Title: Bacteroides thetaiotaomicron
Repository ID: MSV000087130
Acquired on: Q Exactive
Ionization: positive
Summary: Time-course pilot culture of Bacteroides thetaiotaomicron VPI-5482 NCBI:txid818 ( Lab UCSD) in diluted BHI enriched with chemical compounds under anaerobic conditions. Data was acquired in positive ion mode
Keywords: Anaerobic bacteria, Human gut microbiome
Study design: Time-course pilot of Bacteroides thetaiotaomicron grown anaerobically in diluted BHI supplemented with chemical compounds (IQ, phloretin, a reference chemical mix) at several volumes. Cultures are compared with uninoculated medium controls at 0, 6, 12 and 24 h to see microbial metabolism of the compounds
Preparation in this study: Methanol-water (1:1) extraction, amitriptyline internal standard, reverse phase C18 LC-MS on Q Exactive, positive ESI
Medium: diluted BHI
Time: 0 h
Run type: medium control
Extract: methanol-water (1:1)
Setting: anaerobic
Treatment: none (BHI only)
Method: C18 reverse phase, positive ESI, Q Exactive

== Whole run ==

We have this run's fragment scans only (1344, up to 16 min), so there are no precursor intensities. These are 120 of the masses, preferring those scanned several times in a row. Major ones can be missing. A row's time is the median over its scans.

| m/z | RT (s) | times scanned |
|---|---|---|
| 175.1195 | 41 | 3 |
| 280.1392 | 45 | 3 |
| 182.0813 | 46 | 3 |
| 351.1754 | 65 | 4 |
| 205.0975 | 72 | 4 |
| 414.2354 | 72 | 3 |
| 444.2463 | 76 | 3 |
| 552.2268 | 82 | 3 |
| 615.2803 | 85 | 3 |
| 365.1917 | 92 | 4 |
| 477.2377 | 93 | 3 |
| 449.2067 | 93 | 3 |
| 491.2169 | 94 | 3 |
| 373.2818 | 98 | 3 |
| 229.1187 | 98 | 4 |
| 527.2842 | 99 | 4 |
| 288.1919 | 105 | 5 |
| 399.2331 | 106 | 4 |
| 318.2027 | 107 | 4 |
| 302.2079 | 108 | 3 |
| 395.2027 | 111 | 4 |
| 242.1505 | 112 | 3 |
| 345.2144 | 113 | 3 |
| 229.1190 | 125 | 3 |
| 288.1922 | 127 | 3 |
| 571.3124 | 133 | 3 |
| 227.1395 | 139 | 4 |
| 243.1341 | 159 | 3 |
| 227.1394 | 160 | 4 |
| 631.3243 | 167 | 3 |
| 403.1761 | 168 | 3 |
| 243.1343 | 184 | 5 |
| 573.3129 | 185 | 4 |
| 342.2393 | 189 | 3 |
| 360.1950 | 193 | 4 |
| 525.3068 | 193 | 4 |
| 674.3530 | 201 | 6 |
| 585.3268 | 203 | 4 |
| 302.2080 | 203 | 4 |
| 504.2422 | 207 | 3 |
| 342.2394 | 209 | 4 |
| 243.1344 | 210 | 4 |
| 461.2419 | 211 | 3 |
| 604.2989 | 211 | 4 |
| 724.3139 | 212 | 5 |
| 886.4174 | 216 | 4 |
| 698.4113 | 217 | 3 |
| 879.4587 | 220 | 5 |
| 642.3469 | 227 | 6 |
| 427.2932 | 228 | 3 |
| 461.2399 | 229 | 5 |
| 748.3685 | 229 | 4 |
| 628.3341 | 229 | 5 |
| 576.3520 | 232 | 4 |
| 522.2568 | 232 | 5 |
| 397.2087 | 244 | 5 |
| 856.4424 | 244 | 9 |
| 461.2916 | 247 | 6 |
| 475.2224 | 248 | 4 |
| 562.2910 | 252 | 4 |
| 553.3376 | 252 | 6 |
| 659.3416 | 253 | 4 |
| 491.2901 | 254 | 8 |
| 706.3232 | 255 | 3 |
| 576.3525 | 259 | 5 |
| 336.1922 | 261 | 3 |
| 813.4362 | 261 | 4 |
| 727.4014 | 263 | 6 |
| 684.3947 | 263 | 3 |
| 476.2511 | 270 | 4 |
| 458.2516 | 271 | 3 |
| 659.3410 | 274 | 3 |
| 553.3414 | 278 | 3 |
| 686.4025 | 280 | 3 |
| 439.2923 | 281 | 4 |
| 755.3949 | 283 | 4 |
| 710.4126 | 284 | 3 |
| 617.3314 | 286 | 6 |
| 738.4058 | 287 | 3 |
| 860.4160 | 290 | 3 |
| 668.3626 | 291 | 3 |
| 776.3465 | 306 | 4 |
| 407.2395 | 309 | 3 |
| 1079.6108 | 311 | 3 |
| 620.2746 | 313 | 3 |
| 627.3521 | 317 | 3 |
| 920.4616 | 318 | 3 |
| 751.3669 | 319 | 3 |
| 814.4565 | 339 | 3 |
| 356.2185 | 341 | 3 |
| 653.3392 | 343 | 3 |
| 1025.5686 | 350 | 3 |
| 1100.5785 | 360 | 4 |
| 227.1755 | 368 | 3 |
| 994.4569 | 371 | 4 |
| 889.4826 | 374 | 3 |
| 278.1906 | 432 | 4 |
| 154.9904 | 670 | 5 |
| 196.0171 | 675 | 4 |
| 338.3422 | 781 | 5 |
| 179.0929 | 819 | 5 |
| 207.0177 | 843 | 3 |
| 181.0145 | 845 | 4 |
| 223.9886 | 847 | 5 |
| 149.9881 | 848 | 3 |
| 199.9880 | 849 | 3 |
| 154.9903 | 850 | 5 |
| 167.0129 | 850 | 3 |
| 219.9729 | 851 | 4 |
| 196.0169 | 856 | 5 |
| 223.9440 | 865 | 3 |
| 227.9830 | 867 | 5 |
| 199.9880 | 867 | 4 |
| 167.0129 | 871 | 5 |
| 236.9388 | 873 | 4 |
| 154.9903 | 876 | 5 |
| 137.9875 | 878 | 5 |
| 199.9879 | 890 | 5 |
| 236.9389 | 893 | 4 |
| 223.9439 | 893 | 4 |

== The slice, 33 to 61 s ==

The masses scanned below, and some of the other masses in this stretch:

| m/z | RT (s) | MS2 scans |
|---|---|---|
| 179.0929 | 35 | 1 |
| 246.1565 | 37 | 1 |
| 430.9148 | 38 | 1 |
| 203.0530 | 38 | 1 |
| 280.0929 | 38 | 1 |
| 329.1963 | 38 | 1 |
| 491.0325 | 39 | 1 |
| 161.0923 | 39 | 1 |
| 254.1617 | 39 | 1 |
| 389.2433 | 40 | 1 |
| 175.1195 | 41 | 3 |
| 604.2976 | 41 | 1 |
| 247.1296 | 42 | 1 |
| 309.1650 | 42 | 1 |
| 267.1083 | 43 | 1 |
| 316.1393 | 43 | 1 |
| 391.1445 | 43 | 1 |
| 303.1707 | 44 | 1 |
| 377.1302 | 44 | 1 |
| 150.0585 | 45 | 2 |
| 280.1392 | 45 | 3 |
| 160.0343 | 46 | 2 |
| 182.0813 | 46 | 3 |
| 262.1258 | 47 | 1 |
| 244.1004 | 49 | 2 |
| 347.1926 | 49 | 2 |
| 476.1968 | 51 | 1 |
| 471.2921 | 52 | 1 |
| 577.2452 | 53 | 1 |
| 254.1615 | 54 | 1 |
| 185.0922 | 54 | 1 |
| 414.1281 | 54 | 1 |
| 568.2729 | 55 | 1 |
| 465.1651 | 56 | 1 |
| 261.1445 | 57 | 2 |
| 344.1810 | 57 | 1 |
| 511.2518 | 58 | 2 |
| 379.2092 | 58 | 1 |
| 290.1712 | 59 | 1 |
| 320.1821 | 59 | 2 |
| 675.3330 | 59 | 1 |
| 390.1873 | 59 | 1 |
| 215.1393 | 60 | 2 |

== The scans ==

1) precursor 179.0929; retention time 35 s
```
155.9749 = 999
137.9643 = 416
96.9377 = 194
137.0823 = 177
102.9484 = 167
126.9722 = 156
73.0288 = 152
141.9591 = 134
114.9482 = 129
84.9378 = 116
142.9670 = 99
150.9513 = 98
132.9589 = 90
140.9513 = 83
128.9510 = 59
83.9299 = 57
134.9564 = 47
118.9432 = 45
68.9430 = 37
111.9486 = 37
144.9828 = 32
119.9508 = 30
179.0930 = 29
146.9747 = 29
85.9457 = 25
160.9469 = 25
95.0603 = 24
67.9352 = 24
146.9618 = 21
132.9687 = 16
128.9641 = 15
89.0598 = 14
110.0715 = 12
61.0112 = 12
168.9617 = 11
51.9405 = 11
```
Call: Reads as inorganic or metal-containing ion. (p = 0.80)

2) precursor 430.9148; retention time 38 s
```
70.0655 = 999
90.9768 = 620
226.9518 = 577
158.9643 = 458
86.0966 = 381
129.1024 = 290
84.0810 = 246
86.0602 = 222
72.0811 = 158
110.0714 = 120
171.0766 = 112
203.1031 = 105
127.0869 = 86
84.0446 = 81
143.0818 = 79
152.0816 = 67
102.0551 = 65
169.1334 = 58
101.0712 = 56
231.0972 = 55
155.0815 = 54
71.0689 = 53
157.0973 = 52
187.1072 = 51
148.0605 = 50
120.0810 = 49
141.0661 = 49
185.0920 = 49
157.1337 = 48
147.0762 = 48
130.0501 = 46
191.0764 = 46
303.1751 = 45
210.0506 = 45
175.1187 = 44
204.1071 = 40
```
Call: Reads as salt cluster ion. This scan alone may not settle the call. (p = 0.81)

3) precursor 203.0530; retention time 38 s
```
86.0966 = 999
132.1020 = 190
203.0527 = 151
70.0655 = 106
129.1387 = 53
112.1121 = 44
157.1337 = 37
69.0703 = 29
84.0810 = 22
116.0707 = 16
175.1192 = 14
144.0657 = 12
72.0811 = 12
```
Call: No confident match or formula.

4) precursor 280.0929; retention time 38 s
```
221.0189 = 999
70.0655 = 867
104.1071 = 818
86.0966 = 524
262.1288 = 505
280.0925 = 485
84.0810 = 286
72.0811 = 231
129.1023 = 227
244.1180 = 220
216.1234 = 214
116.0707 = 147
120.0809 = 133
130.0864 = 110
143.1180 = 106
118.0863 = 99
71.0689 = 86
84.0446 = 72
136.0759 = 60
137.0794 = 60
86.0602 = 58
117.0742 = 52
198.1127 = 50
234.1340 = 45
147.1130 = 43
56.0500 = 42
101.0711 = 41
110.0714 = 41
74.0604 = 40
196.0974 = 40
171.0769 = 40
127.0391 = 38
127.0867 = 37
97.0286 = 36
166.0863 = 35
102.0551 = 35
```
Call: [M+Na]+ of C8H20NO6P; best candidate, uncertain: Glycero-3-phosphocholine, C[N+](C)(C)CCOP(=O)([O-])OCC(O)CO. (p = 0.68).
Annotated peaks: 280.0925 = C8H20NNaO6P+ (precursor) | 221.0189 = C5H11NaO6P+ loss of C3H9N | 136.0759 = C8H10NO+ | 130.0864 = C6H12NO2+ | 120.0809 = C8H10N+ | 118.0863 = C5H12NO2+ | 116.0707 = C5H10NO2+ | 104.1071 = C5H14NO+ | 86.0966 = C5H12N+ | 86.0602 = C4H8NO+ | 84.0810 = C5H10N+ | 84.0446 = C4H6NO+ | 74.0604 = C3H8NO+ | 72.0811 = C4H10N+ | 70.0655 = C4H8N+ | 56.0500 = C3H6N+
Ranked candidates for C8H20NO6P [M+Na]+: 0.68 Glycero-3-phosphocholine, C[N+](C)(C)CCOP(=O)([O-])OCC(O)CO | 0.08 beta-glycerylphosphocholine, C[N+](C)(C)CCOP(=O)([O-])OC(CO)CO | 0.24 other

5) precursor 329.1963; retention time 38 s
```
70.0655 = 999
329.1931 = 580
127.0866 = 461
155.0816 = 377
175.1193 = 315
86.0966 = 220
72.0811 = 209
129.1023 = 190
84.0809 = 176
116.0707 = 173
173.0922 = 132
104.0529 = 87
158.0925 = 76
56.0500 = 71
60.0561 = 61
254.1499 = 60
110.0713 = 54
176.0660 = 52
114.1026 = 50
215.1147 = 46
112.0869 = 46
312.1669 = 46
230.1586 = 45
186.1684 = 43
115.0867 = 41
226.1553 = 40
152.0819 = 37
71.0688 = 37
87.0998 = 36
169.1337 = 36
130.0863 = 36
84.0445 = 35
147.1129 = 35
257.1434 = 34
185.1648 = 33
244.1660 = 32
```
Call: Small ions: 158.0925 C6H12N3O2+, 155.0816 C7H11N2O2+, 129.1023 C6H13N2O+, 127.0866 C6H11N2O+, 116.0707 C5H10NO2+, 110.0713 C5H8N3+, 86.0966 C5H12N+, 84.0809 C5H10N+, 72.0811 C4H10N+, 70.0655 C4H8N+, 56.0500 C3H6N+. Often a marker: 86.0966 (leucine or isoleucine immonium), 84.0809 (lysine or pipecolate immonium), 70.0655 (proline immonium); isomers are possible.

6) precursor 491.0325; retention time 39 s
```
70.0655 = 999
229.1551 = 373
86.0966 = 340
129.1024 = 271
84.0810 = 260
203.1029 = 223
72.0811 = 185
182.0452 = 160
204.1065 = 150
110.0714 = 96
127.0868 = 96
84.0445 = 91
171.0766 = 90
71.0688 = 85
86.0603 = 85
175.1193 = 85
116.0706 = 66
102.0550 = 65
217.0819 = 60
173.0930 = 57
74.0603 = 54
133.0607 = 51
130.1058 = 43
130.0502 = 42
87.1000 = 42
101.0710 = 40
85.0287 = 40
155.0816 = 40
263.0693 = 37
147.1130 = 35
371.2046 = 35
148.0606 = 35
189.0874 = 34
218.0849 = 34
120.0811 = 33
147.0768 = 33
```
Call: Small ions: 171.0766 C7H11N2O3+, 129.1024 C6H13N2O+, 127.0868 C6H11N2O+, 116.0706 C5H10NO2+, 110.0714 C5H8N3+, 102.0550 C4H8NO2+, 86.0966 C5H12N+, 86.0603 C4H8NO+, 84.0810 C5H10N+, 84.0445 C4H6NO+, 74.0603 C3H8NO+, 72.0811 C4H10N+, 70.0655 C4H8N+. Often a marker: 86.0966 (leucine or isoleucine immonium), 84.0810 (lysine or pipecolate immonium), 70.0655 (proline immonium); isomers are possible.

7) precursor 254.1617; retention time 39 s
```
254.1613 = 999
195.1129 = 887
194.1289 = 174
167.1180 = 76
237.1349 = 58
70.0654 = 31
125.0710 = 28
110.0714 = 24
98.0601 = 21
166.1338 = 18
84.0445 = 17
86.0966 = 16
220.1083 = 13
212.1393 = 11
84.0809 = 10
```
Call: [M+H]+ of C11H19N5O2; a weak lead is Verpacamide A, NC(N)=NCCCC1NC(=O)C2CCCN2C1=O or something close to it. (p = 0.60).
Annotated peaks: 254.1613 = C11H20N5O2+ (precursor) | 237.1349 = C11H17N4O2+ loss of NH3 | 195.1129 = C10H15N2O2+ loss of CH5N3 | 194.1289 = C10H16N3O+ loss of CH4N2O | 167.1180 = C9H15N2O+ loss of C2H5N3O

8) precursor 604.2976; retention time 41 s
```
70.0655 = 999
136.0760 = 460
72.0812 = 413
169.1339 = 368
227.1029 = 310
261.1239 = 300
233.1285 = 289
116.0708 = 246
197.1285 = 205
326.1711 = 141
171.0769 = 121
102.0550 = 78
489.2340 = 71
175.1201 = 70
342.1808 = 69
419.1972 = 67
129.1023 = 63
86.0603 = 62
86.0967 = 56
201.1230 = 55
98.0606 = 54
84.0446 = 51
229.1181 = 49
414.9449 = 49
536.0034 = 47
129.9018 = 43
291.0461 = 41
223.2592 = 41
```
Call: [M+H]+ of C29H41N5O9; probably beta-casochemotide-1, CC(C)C(NC(=O)C1CCCN1C(=O)C(N)Cc1ccc(O)cc1)C(=O)NC(CCC(=O)O)C(=O)N1CCCC1C(=O)O or a near isomer. (p = 0.75).
Annotated peaks: 489.2340 = C24H33N4O7+ | 342.1808 = C19H24N3O3+ | 326.1711 = C15H24N3O5+ | 291.0461 = C9H11N2O9+ | 261.1239 = C14H17N2O3+ | 233.1285 = C13H17N2O2+ | 229.1181 = C10H17N2O4+ | 227.1029 = C10H15N2O4+ | 201.1230 = C9H17N2O3+ | 197.1285 = C10H17N2O2+ | 171.0769 = C7H11N2O3+ | 169.1339 = C9H17N2O+ | 136.0760 = C8H10NO+ | 129.1023 = C6H13N2O+ | 116.0708 = C5H10NO2+ | 102.0550 = C4H8NO2+ | 98.0606 = C5H8NO+ | 86.0967 = C5H12N+ | 86.0603 = C4H8NO+ | 84.0446 = C4H6NO+ | 72.0812 = C4H10N+ | 70.0655 = C4H8N+

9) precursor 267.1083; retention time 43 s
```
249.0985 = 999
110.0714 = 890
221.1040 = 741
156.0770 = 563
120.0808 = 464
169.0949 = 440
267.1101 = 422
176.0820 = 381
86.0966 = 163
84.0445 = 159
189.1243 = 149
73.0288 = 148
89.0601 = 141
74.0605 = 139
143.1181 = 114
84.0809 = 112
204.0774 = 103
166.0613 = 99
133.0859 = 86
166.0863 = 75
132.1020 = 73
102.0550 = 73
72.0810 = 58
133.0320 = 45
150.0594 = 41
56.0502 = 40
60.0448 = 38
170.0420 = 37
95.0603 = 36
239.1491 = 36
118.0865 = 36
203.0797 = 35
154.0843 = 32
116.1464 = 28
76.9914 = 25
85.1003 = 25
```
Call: [M+H]+ of C11H14N4O4; a weak lead is O=C1CCC(C(=O)NC(Cc2cnc[nH]2)C(=O)O)N1 or something close to it. (p = 0.50).
Annotated peaks: 267.1101 = C11H15N4O4+ (precursor) | 249.0985 = C11H13N4O3+ loss of H2O | 221.1040 = C10H13N4O2+ loss of CH2O2 | 204.0774 = C10H10N3O2+ loss of CH5NO2 | 176.0820 = C9H10N3O+ loss of C2H5NO3 | 166.0863 = C9H12NO2+ | 166.0613 = C7H8N3O2+ | 156.0770 = C6H10N3O2+ | 120.0808 = C8H10N+ | 110.0714 = C5H8N3+ | 102.0550 = C4H8NO2+ | 89.0601 = C4H9O2+ | 86.0966 = C5H12N+ | 84.0809 = C5H10N+ | 84.0445 = C4H6NO+ | 74.0605 = C3H8NO+ | 73.0288 = C3H5O2+ | 72.0810 = C4H10N+
Ranked candidates for C11H14N4O4 [M+H]+: 0.34 O=C1CCC(C(=O)NC(Cc2cnc[nH]2)C(=O)O)N1 | 0.66 other

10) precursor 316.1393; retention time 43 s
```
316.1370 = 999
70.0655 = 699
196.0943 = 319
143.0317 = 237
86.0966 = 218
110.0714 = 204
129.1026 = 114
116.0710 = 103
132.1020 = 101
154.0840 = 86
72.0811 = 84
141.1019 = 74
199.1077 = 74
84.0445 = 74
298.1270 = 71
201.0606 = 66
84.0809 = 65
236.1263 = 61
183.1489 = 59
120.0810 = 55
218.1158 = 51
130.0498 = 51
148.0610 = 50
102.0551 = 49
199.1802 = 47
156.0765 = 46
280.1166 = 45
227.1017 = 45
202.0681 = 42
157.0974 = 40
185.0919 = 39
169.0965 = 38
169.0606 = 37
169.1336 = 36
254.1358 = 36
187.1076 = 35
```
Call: Small ions: 169.1336 C9H17N2O+, 169.0606 C7H9N2O3+, 157.0974 C7H13N2O2+, 156.0765 C6H10N3O2+, 148.0610 C5H10NO4+, 132.1020 C6H14NO2+, 130.0498 C5H8NO3+, 129.1026 C6H13N2O+, 120.0810 C8H10N+, 116.0710 C5H10NO2+, 110.0714 C5H8N3+, 102.0551 C4H8NO2+, 86.0966 C5H12N+, 84.0809 C5H10N+, 84.0445 C4H6NO+, 72.0811 C4H10N+, 70.0655 C4H8N+. Often a marker: 110.0714 (histidine immonium), 86.0966 (leucine or isoleucine immonium), 70.0655 (proline immonium); isomers are possible.

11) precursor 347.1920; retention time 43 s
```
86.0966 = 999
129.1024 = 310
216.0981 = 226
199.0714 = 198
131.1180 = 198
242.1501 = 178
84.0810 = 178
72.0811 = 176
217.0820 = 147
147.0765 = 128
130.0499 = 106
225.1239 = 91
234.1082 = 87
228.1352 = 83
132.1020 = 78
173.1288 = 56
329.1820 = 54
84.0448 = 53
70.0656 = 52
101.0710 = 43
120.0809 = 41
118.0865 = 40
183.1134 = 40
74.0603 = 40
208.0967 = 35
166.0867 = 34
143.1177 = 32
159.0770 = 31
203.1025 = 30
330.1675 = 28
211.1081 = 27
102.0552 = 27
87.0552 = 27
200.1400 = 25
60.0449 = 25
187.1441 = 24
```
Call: [M+H]+ of C14H26N4O6; a weak lead is Ile-Gln-Ser, CCC(C)C(N)C(=O)NC(CCC(N)=O)C(=O)NC(CO)C(=O)O or something close to it. (p = 0.51).
Annotated peaks: 329.1820 = C14H25N4O5+ loss of H2O | 242.1501 = C11H20N3O3+ | 234.1082 = C8H16N3O5+ | 228.1352 = C10H18N3O3+ | 225.1239 = C11H17N2O3+ | 217.0820 = C8H13N2O5+ | 216.0981 = C8H14N3O4+ | 199.0714 = C8H11N2O4+ | 173.1288 = C8H17N2O2+ | 147.0765 = C5H11N2O3+ | 132.1020 = C6H14NO2+ | 131.1180 = C6H15N2O+ | 130.0499 = C5H8NO3+ | 129.1024 = C6H13N2O+ | 120.0809 = C8H10N+ | 101.0710 = C4H9N2O+ | 86.0966 = C5H12N+ | 84.0810 = C5H10N+ | 84.0448 = C4H6NO+ | 72.0811 = C4H10N+ | 70.0656 = C4H8N+
Ranked candidates for C14H26N4O6 [M+H]+: 0.20 Ile-Gln-Ser, CCC(C)C(N)C(=O)NC(CCC(N)=O)C(=O)NC(CO)C(=O)O | 0.12 Leu-Gln-Ser, CC(C)CC(N)C(=O)NC(CCC(N)=O)C(=O)NC(CO)C(=O)O | 0.68 other

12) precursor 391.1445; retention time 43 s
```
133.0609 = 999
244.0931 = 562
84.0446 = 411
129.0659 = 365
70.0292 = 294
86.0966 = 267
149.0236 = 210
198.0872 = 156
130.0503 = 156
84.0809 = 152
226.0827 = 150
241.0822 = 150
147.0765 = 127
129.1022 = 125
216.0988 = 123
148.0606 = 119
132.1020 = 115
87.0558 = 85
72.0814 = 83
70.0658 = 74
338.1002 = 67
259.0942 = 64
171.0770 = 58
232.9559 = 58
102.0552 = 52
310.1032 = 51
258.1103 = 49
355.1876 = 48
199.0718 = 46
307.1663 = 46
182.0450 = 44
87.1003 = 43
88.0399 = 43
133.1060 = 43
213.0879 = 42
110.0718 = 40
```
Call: [M+H]+ of C14H22N4O9; a weak lead is Asp-Gln-Glu, NC(=O)CCC(NC(=O)C(N)CC(=O)O)C(=O)NC(CCC(=O)O)C(=O)O or something close to it. (p = 0.51).
Annotated peaks: 310.1032 = C13H16N3O6+ | 244.0931 = C9H14N3O5+ | 241.0822 = C10H13N2O5+ | 226.0827 = C9H12N3O4+ | 216.0988 = C8H14N3O4+ | 213.0879 = C9H13N2O4+ | 199.0718 = C8H11N2O4+ | 198.0872 = C8H12N3O3+ | 182.0450 = C8H8NO4+ | 171.0770 = C7H11N2O3+ | 149.0236 = C8H5O3+ | 148.0606 = C5H10NO4+ | 147.0765 = C5H11N2O3+ | 133.0609 = C4H9N2O3+ | 132.1020 = C6H14NO2+ | 130.0503 = C5H8NO3+ | 129.1022 = C6H13N2O+ | 129.0659 = C5H9N2O2+ | 110.0718 = C5H8N3+ | 102.0552 = C4H8NO2+ | 88.0399 = C3H6NO2+ | 87.0558 = C3H7N2O+ | 86.0966 = C5H12N+ | 84.0809 = C5H10N+ | 84.0446 = C4H6NO+ | 72.0814 = C4H10N+ | 70.0658 = C4H8N+ | 70.0292 = C3H4NO+

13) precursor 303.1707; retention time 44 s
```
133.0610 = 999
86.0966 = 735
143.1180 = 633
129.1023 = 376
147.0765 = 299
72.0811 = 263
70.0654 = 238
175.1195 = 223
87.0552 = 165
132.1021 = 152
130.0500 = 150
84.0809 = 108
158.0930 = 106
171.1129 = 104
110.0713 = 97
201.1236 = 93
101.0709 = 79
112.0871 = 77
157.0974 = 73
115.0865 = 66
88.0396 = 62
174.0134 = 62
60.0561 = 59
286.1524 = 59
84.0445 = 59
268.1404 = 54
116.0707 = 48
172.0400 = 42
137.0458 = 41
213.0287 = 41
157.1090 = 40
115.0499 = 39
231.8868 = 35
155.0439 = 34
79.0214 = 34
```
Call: Tentative composition C17H23N2O3+. The call may need more than this one scan. (p = 0.65).
Annotated peaks: 201.1236 = C9H17N2O3+ | 172.0400 = C10H6NO2+ | 171.1129 = C8H15N2O2+ | 157.0974 = C7H13N2O2+ | 147.0765 = C5H11N2O3+ | 143.1180 = C7H15N2O+ | 133.0610 = C4H9N2O3+ | 132.1021 = C6H14NO2+ | 130.0500 = C5H8NO3+ | 129.1023 = C6H13N2O+ | 116.0707 = C5H10NO2+ | 115.0865 = C5H11N2O+ | 101.0709 = C4H9N2O+ | 88.0396 = C3H6NO2+ | 87.0552 = C3H7N2O+ | 86.0966 = C5H12N+ | 84.0809 = C5H10N+ | 84.0445 = C4H6NO+ | 72.0811 = C4H10N+ | 70.0654 = C4H8N+

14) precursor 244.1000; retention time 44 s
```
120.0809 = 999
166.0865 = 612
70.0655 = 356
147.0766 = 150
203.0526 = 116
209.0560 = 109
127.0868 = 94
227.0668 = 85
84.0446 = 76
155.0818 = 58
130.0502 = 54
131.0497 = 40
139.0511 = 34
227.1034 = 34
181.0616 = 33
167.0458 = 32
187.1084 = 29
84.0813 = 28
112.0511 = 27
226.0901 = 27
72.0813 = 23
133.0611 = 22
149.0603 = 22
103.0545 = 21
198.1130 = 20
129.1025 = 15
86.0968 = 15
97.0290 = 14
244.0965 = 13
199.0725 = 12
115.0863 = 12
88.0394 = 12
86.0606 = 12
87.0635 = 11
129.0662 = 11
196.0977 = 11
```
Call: Formula candidates: C11H18NO3S+, score 0.78. The first would be C11H17NO3S as [M+H]+. If C11H18NO3S+: assigned ions: 166.0865 C9H12NO2+, 131.0497 C9H7O+, 130.0502 C5H8NO3+, 120.0809 C8H10N+, 84.0446 C4H6NO+, 70.0655 C4H8N+.

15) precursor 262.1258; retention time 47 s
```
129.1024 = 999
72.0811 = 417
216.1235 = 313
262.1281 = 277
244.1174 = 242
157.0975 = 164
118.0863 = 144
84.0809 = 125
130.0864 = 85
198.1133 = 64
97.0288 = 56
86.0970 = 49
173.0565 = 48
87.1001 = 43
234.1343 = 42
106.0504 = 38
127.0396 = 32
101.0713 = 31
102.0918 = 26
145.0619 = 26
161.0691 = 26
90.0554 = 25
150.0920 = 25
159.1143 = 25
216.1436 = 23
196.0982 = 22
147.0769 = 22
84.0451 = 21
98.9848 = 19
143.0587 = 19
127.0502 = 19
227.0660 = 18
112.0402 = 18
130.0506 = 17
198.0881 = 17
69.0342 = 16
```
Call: Small ions: 157.0975 C7H13N2O2+, 129.1024 C6H13N2O+, 118.0863 C5H12NO2+, 84.0809 C5H10N+, 72.0811 C4H10N+.

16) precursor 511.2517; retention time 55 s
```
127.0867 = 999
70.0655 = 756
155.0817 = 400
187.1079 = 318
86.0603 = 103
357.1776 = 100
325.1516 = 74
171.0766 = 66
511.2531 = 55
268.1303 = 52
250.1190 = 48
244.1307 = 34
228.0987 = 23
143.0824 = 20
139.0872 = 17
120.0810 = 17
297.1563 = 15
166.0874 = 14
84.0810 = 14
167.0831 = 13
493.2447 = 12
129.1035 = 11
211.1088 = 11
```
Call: [M+H]+ of C22H34N6O8; a weak lead is CC(NC(=O)C1CCCN1C(=O)CNC(=O)C1CC(O)CN1C(=O)C1CCCN1C(=O)CN)C(=O)O or something close to it. (p = 0.65).
Annotated peaks: 511.2531 = C22H35N6O8+ (precursor) | 357.1776 = C15H25N4O6+ | 325.1516 = C14H21N4O5+ | 268.1303 = C12H18N3O4+ | 250.1190 = C12H16N3O3+ | 187.1079 = C8H15N2O3+ | 171.0766 = C7H11N2O3+ | 155.0817 = C7H11N2O2+ | 127.0867 = C6H11N2O+ | 86.0603 = C4H8NO+ | 70.0655 = C4H8N+

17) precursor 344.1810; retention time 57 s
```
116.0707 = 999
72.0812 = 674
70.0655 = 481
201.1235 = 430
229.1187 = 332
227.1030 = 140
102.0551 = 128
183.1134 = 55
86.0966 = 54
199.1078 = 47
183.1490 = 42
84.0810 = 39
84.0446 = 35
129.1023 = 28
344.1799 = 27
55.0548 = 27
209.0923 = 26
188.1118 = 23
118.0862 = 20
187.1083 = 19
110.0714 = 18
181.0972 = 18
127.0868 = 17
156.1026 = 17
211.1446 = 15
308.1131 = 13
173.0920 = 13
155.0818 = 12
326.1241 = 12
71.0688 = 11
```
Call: Ion C15H26N3O6+, likely [M+H]+ of C15H25N3O6; structure open. (p = 0.90). Likely class: Carboxylic acids and derivatives.
Annotated peaks: 344.1799 = C15H26N3O6+ (precursor) | 229.1187 = C10H17N2O4+ | 227.1030 = C10H15N2O4+ | 201.1235 = C9H17N2O3+ | 199.1078 = C9H15N2O3+ | 183.1490 = C10H19N2O+ | 183.1134 = C9H15N2O2+ | 116.0707 = C5H10NO2+ | 102.0551 = C4H8NO2+ | 86.0966 = C5H12N+ | 72.0812 = C4H10N+ | 70.0655 = C4H8N+

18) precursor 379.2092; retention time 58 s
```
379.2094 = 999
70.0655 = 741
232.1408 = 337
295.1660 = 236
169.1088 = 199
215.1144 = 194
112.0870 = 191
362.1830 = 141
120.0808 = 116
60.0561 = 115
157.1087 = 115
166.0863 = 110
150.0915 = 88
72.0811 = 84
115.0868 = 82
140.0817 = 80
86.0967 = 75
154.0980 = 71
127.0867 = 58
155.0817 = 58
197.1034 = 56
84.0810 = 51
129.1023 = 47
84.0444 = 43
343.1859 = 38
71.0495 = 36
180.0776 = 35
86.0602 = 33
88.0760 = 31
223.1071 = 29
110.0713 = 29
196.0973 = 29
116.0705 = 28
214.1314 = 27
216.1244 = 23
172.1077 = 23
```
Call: [M+H]+ of C17H26N6O4; probably Arg-Gly-Phe, NC(N)=NCCCC(N)C(=O)NCC(=O)NC(Cc1ccccc1)C(=O)O or a near isomer. (p = 0.72).
Annotated peaks: 379.2094 = C17H27N6O4+ (precursor) | 362.1830 = C17H24N5O4+ loss of NH3 | 232.1408 = C8H18N5O3+ | 215.1144 = C8H15N4O3+ | 197.1034 = C8H13N4O2+ | 180.0776 = C8H10N3O2+ | 169.1088 = C7H13N4O+ | 166.0863 = C9H12NO2+ | 157.1087 = C6H13N4O+ | 155.0817 = C7H11N2O2+ | 154.0980 = C7H12N3O+ | 150.0915 = C9H12NO+ | 140.0817 = C6H10N3O+ | 129.1023 = C6H13N2O+ | 127.0867 = C6H11N2O+ | 120.0808 = C8H10N+ | 115.0868 = C5H11N2O+ | 112.0870 = C5H10N3+ | 88.0760 = C4H10NO+ | 86.0967 = C5H12N+ | 86.0602 = C4H8NO+ | 84.0810 = C5H10N+ | 84.0444 = C4H6NO+ | 72.0811 = C4H10N+ | 71.0495 = C4H7O+ | 70.0655 = C4H8N+

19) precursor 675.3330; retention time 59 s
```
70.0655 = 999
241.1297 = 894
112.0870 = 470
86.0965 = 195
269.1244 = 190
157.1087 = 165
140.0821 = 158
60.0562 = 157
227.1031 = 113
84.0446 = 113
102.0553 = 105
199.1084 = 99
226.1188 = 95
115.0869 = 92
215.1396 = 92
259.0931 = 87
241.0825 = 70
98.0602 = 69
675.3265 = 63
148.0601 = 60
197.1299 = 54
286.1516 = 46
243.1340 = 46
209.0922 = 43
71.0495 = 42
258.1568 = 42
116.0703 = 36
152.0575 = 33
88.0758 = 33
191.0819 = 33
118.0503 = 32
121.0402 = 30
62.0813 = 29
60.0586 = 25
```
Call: [M+H]+ of C27H46N8O12; a weak lead is CC(C)CC(NC(=O)C(CCC(=O)O)NC(=O)C(N)CCCN=C(N)N)C(=O)NC(CCC(=O)O)C(=O)NC(CCC(=O)O)C(=O)O or something close to it. (p = 0.50).
Annotated peaks: 675.3265 = C27H47N8O12+ (precursor) | 286.1516 = C11H20N5O4+ | 269.1244 = C11H17N4O4+ | 258.1568 = C10H20N5O3+ | 241.1297 = C10H17N4O3+ | 227.1031 = C10H15N2O4+ | 226.1188 = C10H16N3O3+ | 215.1396 = C10H19N2O3+ | 209.0922 = C10H13N2O3+ | 199.1084 = C9H15N2O3+ | 157.1087 = C6H13N4O+ | 148.0601 = C5H10NO4+ | 140.0821 = C6H10N3O+ | 115.0869 = C5H11N2O+ | 112.0870 = C5H10N3+ | 102.0553 = C4H8NO2+ | 98.0602 = C5H8NO+ | 86.0965 = C5H12N+ | 84.0446 = C4H6NO+ | 71.0495 = C4H7O+ | 70.0655 = C4H8N+

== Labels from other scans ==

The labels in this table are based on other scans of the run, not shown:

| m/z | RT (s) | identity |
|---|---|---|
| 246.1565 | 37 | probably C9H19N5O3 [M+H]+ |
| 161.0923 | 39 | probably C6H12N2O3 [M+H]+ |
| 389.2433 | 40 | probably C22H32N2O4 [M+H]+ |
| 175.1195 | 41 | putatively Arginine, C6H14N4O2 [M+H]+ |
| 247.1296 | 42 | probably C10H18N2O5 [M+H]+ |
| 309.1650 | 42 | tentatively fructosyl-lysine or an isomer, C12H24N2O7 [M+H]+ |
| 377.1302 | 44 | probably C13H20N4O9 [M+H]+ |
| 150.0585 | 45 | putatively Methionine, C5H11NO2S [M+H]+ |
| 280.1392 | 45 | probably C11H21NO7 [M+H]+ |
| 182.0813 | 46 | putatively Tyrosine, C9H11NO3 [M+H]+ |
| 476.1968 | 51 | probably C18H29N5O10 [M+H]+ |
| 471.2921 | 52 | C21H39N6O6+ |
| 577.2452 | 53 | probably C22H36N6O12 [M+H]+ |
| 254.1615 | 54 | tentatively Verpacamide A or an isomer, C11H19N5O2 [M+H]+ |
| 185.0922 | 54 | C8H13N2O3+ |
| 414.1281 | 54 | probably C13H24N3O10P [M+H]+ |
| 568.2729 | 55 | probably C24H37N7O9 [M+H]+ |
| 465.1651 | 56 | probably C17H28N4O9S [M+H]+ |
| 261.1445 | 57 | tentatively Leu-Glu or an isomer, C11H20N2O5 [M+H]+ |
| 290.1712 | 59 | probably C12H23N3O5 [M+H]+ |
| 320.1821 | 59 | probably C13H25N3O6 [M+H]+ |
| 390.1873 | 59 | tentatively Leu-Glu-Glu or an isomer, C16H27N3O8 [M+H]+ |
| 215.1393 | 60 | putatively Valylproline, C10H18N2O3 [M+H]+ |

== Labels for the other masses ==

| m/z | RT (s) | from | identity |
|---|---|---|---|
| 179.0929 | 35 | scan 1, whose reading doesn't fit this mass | unknown |
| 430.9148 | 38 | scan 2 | probably a salt cluster ion |
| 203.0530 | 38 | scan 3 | unknown |
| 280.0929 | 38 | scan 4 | tentatively Glycero-3-phosphocholine, C8H20NO6P [M+Na]+ |
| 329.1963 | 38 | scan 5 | unknown |
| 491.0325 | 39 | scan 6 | unknown |
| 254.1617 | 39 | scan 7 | tentatively Verpacamide A or an isomer, C11H19N5O2 [M+H]+ |
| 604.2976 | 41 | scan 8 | likely beta-casochemotide-1 or an isomer, C29H41N5O9 [M+H]+ |
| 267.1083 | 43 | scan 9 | tentatively O=C1CCC(C(=O)NC(Cc2cnc[nH]2)C(=O)O)N1 or an isomer, C11H14N4O4 [M+H]+ |
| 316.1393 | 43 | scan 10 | unknown |
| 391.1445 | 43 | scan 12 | tentatively Asp-Gln-Glu or an isomer, C14H22N4O9 [M+H]+ |
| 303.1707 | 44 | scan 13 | tentatively C17H23N2O3+ |
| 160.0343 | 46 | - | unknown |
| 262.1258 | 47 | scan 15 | unknown |
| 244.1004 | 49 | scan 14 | unknown |
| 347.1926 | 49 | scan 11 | tentatively Ile-Gln-Ser or an isomer, C14H26N4O6 [M+H]+ |
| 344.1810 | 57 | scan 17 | probably C15H25N3O6 [M+H]+ |
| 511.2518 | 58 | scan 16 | tentatively CC(NC(=O)C1CCCN1C(=O)CNC(=O)C1CC(O)CN1C(=O)C1CCCN1C(=O)CN)C(=O)O or an isomer, C22H34N6O8 [M+H]+ |
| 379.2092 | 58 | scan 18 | likely Arg-Gly-Phe or an isomer, C17H26N6O4 [M+H]+ |
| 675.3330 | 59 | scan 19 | tentatively CC(C)CC(NC(=O)C(CCC(=O)O)NC(=O)C(N)CCCN=C(N)N)C(=O)NC(CCC(=O)O)C(=O)NC(CCC(=O)O)C(=O)O or an isomer, C27H46N8O12 [M+H]+ |